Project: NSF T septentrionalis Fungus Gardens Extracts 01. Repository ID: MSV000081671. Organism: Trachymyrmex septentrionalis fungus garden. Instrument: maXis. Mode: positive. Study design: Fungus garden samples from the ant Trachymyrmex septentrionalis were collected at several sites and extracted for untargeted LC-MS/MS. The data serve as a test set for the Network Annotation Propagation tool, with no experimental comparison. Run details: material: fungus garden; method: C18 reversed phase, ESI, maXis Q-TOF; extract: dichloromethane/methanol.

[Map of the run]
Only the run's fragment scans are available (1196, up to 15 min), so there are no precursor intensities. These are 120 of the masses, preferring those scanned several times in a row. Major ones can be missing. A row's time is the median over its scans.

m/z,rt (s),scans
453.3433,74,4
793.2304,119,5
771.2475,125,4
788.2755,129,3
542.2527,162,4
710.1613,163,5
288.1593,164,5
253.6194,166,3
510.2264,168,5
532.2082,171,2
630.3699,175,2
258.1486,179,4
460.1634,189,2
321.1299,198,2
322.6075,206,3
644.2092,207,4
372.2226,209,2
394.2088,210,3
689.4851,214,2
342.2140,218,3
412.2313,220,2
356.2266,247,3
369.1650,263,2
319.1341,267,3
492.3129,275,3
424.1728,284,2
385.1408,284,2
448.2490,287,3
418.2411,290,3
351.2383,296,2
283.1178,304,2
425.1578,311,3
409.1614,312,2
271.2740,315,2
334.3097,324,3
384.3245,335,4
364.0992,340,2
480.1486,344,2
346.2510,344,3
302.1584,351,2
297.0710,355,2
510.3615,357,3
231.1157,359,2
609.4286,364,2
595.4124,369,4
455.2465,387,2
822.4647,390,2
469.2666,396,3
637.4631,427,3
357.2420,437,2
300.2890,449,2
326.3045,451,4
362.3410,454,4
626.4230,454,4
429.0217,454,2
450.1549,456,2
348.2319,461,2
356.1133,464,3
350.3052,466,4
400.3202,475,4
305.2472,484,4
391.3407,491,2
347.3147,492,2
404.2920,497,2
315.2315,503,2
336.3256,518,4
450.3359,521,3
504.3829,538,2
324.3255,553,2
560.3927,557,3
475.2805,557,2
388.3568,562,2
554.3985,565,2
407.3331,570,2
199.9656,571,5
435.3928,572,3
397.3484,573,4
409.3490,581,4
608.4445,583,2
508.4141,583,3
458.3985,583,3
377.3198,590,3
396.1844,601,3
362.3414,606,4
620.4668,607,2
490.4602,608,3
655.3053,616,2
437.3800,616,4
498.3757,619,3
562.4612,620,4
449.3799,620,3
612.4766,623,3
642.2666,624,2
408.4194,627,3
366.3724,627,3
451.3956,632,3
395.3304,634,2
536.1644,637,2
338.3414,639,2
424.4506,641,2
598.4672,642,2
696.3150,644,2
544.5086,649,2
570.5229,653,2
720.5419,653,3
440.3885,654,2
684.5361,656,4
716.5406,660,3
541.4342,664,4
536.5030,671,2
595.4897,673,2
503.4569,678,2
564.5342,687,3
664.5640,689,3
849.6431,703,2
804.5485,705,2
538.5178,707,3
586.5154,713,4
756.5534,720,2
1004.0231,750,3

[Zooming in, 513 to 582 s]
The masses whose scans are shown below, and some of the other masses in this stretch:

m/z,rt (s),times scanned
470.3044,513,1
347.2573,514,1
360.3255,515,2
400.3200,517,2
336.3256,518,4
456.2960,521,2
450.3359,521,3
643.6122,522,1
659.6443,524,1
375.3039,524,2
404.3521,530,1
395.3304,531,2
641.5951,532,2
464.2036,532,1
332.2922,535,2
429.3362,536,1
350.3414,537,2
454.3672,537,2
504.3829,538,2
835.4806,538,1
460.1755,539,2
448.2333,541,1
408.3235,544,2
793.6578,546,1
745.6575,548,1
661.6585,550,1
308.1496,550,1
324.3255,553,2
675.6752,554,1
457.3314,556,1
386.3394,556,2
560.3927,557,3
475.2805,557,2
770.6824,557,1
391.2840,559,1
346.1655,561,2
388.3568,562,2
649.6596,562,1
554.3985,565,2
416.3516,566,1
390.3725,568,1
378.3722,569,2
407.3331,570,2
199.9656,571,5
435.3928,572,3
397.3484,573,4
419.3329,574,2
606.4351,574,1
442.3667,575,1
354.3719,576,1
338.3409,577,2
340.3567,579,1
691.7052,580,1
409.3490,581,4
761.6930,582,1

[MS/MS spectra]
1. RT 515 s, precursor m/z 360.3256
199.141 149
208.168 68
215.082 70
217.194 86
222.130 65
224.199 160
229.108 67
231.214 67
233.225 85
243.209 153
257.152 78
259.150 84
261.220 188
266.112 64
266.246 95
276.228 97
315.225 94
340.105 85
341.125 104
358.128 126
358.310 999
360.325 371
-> Tentative composition C24H42NO+.

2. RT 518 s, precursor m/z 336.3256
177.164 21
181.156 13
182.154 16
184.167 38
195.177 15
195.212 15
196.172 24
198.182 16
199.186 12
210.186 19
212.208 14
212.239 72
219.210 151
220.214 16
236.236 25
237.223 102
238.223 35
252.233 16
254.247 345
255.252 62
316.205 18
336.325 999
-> Ion formula C22H42NO+; adduct and structure open. This scan alone may not settle the call. (p = 0.91).
Peaks:
- 177.164: C13H21+
- 182.154: C11H20NO+
- 219.210: C16H27+
- 252.233: C16H30NO+ (C6H12 lost)
- 254.247: C16H32NO+ (C6H10 lost)
- 336.325: precursor

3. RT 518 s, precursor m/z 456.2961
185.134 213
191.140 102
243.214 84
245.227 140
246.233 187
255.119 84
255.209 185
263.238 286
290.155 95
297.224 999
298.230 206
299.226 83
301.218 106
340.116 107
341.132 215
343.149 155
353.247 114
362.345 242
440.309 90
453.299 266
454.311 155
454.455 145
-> Tentative composition C24H42NO7+. This scan alone may not settle the call.

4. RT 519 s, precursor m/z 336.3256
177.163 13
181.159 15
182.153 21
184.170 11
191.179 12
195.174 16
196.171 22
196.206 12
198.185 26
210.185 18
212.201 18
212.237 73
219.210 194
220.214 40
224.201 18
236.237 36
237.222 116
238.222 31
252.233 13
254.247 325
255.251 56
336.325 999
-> C22H42NO+; most likely C22H41NO as [M+H]+. No structure assigned. (p = 0.90).
Peaks:
- 177.163: C13H21+
- 181.159: C12H21O+
- 182.153: C11H20NO+
- 195.174: C13H23O+
- 198.185: C12H24NO+
- 210.185: C13H24NO+
- 212.201: C13H26NO+
- 212.237: C14H30N+
- 219.210: C16H27+
- 224.201: C14H26NO+
- 236.237: C16H30N+
- 237.222: C16H29O+ (C6H13N lost)
- 254.247: C16H32NO+ (C6H10 lost)
- 336.325: precursor

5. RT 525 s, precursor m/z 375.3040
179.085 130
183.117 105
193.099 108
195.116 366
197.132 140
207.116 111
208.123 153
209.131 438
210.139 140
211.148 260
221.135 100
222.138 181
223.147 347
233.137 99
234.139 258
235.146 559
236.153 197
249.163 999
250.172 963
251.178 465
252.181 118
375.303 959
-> Tentative composition C28H39+. Possibly formed in the source. (p = 0.76).
Peaks:
- 179.085: C14H11+
- 183.117: C14H15+
- 195.116: C15H15+
- 197.132: C15H17+
- 207.116: C16H15+
- 208.123: C16H16+•
- 210.139: C16H18+•
- 211.148: C16H19+
- 223.147: C17H19+
- 234.139: C18H18+•
- 249.163: C19H21+
- 250.172: C19H22+•
- 375.303: precursor

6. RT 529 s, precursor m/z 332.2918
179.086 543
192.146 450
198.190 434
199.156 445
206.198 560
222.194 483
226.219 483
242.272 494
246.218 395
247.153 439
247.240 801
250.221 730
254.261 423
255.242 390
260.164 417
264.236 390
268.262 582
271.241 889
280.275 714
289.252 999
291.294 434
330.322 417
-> Ion formula C20H39NNaO+; adduct and structure open. This ion alone may not settle the call.

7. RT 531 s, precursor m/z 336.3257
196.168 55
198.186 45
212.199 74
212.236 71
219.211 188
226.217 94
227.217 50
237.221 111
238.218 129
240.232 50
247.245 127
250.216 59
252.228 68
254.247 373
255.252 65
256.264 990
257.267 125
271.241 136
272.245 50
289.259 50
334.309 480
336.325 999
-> Ion formula C22H42NO+; adduct and structure open. (p = 0.94).
Peaks:
- 212.236: C14H30N+
- 219.211: C16H27+
- 226.217: C14H28NO+
- 237.221: C16H29O+ (C6H13N lost)
- 240.232: C15H30NO+ (C7H12 lost)
- 250.216: C16H28NO+ (C6H14 lost)
- 254.247: C16H32NO+ (C6H10 lost)
- 256.264: C16H34NO+ (C6H8 lost)
- 336.325: precursor

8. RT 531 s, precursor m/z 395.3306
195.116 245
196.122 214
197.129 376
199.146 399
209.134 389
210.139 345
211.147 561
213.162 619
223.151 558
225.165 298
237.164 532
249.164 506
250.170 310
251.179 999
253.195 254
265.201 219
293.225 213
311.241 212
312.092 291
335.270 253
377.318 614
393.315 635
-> Ion formula C28H43O+; adduct and structure open.

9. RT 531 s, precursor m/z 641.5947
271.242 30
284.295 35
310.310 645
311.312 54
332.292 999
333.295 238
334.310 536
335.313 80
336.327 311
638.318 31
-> Ion formula C40H78N2NaO2+; adduct and structure open. (p = 0.94).
Peaks:
- 310.310: C20H40NO+
- 332.292: C20H39NNaO+
- 334.310: C22H40NO+
- 336.327: C22H42NO+

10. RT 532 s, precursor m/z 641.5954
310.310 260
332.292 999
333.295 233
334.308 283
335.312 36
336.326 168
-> Ion formula C40H78N2NaO2+; adduct and structure open. (p = 0.94).
Peaks:
- 310.310: C20H40NO+
- 332.292: C20H39NNaO+
- 334.308: C20H41NNaO+
- 336.326: C22H42NO+

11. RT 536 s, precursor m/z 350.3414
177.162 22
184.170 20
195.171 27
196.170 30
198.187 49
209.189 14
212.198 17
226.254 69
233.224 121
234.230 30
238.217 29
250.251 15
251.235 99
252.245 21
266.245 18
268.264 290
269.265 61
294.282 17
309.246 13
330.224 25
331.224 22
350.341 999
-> C23H44NO+; most likely C23H43NO as [M+H]+. No structure assigned. (p = 0.82).
Peaks:
- 184.170: C11H22NO+
- 196.170: C12H22NO+
- 209.189: C14H25O+
- 226.254: C15H32N+
- 238.217: C15H28NO+
- 251.235: C17H31O+ (C6H13N lost)
- 268.264: C17H34NO+ (C6H10 lost)
- 350.341: precursor

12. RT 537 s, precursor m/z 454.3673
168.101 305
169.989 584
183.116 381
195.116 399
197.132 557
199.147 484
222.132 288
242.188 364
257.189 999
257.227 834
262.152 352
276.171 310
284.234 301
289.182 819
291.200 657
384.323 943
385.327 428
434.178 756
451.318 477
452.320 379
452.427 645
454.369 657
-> Tentative composition C30H48NO2+.

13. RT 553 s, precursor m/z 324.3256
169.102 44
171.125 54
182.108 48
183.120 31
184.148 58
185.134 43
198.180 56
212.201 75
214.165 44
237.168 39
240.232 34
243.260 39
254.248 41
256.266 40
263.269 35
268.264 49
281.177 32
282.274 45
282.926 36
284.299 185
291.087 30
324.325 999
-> Tentative composition C21H42NO+. This scan alone may not settle the call.

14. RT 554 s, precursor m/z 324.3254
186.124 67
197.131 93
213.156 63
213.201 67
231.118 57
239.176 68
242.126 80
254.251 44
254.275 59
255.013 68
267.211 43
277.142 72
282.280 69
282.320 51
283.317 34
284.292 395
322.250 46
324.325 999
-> Ion formula C21H42NO+; adduct and structure open. This scan alone may not settle the call.

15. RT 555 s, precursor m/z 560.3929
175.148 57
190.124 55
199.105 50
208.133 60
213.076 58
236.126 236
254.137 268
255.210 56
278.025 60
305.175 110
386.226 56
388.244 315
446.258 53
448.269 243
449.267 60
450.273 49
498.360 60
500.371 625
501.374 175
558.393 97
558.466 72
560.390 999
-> C31H55NNaO6+; most likely C31H55NO6 as [M+Na]+. No structure assigned. (p = 0.79).
Peaks:
- 175.148: C13H19+
- 208.133: C12H18NO2+
- 213.076: C10H13O5+
- 236.126: C11H19NNaO3+
- 254.137: C11H21NNaO4+
- 255.210: C19H27+
- 305.175: C18H25O4+
- 388.244: C21H35NNaO4+
- 500.371: C29H51NNaO4+ (C2H4O2 lost)
- 560.390: precursor

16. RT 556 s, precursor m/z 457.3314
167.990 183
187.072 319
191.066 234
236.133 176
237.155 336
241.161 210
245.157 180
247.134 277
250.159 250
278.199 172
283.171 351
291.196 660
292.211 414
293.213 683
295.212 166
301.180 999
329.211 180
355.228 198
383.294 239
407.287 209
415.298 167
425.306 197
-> Tentative composition C29H45O4+. Much of the strong signal is not assigned to this ion.

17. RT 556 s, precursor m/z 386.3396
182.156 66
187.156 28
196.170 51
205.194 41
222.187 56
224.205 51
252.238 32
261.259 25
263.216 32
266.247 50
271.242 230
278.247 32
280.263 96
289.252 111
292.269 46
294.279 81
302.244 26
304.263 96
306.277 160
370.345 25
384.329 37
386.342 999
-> C26H44NO+; most likely C26H43NO as [M+H]+. No structure assigned. This scan alone may not settle the call. (p = 0.70).
Peaks:
- 196.170: C12H22NO+
- 266.247: C17H32NO+
- 271.242: C20H31+
- 278.247: C18H32NO+
- 280.263: C18H34NO+
- 289.252: C20H33O+ (C6H11N lost)
- 294.279: C19H36NO+ (C7H8 lost)
- 304.263: C20H34NO+ (C6H10 lost)
- 386.342: precursor

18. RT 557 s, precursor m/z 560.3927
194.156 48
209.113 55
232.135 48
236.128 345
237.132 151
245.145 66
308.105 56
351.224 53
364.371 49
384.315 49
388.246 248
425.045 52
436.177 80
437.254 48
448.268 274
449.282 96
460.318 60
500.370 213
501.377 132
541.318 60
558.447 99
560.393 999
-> C31H55NNaO6+; most likely C31H55NO6 as [M+Na]+. No structure assigned. This scan alone may not settle the call. (p = 0.78).
Peaks:
- 236.128: C13H18NO3+
- 388.246: C21H35NNaO4+
- 448.268: C23H39NNaO6+
- 500.370: C29H51NNaO4+ (C2H4O2 lost)
- 501.377: C29H52NNaO4+•
- 560.393: precursor

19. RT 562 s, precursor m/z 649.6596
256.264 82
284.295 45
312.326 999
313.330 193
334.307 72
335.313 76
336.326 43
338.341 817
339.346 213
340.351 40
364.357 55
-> Tentative composition C42H85N2O2+. (p = 0.71). Likely class: Fatty Acyls.
Peaks:
- 256.264: C16H34NO+
- 284.295: C18H38NO+
- 312.326: C20H42NO+
- 336.326: C22H42NO+
- 338.341: C22H44NO+
- 364.357: C24H46NO+

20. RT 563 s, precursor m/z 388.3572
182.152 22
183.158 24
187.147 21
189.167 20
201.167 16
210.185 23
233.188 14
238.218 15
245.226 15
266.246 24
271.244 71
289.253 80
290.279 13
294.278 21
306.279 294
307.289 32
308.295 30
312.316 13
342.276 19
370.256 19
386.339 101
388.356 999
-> Tentative composition C26H46NO+. This scan alone may not settle the call. (p = 0.80).
Peaks:
- 210.185: C13H24NO+
- 245.226: C18H29+
- 289.253: C20H33O+ (C6H13N lost)
- 294.278: C19H36NO+ (C7H10 lost)
- 306.279: C20H36NO+ (C6H10 lost)
- 308.295: C20H38NO+ (C6H8 lost)
- 388.356: precursor

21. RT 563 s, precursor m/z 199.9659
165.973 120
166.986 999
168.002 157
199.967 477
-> C7H6NS3+; most likely C7H5NS3 as [M+H]+. No structure assigned. (p = 0.71).
Peaks:
- 166.986: C7H5NS2+•
- 199.967: precursor

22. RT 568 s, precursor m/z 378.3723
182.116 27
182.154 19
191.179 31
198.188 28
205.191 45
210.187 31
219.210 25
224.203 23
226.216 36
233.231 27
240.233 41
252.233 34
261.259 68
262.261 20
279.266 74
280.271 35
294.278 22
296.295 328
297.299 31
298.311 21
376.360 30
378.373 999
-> Tentative composition C25H48NO+. (p = 0.81).
Candidates for C25H47NO [M+H]+, with the chance of each:
- N-heptyloctadeca-9,12-dienamide, CCCCCC=CCC=CCCCCCCCC(=O)NCCCCCCC: 0.07
- N-[(1R,3S)-3-methylcyclopentyl]nonadec-2-enamide, CCCCCCCCCCCCCCCCC=CC(=O)NC1CCC(C)C1: 0.03
- not listed: 0.90
Peaks:
- 182.154: C11H20NO+
- 191.179: C14H23+
- 219.210: C16H27+
- 226.216: C14H28NO+
- 240.233: C15H30NO+
- 294.278: C19H36NO+ (C6H12 lost)
- 296.295: C19H38NO+ (C6H10 lost)
- 298.311: C19H40NO+ (C6H8 lost)
- 378.373: precursor

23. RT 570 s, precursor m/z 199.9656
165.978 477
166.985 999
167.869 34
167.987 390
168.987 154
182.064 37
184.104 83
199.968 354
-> C7H6NS3+; most likely C7H5NS3 as [M+H]+. No structure assigned. This scan alone may not settle the call. (p = 0.79).
Candidates for C7H5NS3 [M+H]+, with the chance of each:
- 2-(disulfanyl)-1,3-benzothiazole, SSc1nc2ccccc2s1: 0.21
- not listed: 0.79
Peaks:
- 165.978: C7H4NS2+ (H2S lost)
- 166.985: C7H5NS2+•

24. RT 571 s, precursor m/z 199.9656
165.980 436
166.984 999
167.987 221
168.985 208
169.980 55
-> Tentative composition C7H6NS3+. This scan alone may not settle the call.

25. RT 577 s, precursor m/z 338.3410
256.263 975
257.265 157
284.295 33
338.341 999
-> C22H44NO+; most likely C22H43NO as [M+H]+. No structure assigned. (p = 0.93).
Candidates for C22H43NO [M+H]+, with the chance of each:
- N-cyclohexylhexadecanamide, CCCCCCCCCCCCCCCC(=O)NC1CCCCC1: 0.34
- not listed: 0.66
Peaks:
- 256.263: C16H34NO+ (C6H10 lost)
- 338.341: precursor

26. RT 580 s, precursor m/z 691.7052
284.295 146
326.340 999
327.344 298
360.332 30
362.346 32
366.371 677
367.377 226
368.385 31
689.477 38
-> Ranked ion formulas (unconfirmed): C45H91N2O2+, score 0.36. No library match.

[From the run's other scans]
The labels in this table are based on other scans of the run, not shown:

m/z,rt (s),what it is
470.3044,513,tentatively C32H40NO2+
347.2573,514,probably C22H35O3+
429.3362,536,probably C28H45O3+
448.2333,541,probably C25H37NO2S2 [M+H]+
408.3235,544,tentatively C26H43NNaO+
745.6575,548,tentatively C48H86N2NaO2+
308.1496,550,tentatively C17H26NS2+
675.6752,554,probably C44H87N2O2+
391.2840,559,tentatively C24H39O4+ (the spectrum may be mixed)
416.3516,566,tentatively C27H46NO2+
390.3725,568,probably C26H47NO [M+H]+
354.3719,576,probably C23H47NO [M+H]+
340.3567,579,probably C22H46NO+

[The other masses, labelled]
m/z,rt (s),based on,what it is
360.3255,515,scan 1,tentatively C24H42NO+
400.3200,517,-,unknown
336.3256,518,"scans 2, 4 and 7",probably C22H41NO [M+H]+
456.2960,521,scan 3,tentatively C24H42NO7+
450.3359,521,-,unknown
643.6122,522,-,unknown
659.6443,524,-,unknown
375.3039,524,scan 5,tentatively C28H39+
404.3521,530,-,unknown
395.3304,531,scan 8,probably C28H43O+
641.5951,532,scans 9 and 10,C40H78N2NaO2+
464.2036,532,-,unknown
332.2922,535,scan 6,probably C20H39NNaO+
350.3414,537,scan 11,probably C23H43NO [M+H]+
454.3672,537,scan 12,tentatively C30H48NO2+
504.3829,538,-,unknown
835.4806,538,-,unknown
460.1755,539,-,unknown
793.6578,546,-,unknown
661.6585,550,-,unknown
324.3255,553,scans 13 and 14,tentatively C21H42NO+
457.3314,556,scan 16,tentatively C29H45O4+ (the spectrum may be mixed)
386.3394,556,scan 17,probably C26H43NO [M+H]+
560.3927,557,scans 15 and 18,probably C31H55NO6 [M+Na]+
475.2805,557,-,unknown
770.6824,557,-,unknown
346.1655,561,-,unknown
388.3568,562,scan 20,tentatively C26H46NO+
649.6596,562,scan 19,tentatively C42H85N2O2+
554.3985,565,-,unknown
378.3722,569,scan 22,tentatively C25H48NO+
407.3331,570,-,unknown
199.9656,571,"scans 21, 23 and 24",probably C7H5NS3 [M+H]+
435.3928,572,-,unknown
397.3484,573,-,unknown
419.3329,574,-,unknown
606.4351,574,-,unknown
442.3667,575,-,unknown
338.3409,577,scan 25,probably C22H43NO [M+H]+
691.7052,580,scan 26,unknown
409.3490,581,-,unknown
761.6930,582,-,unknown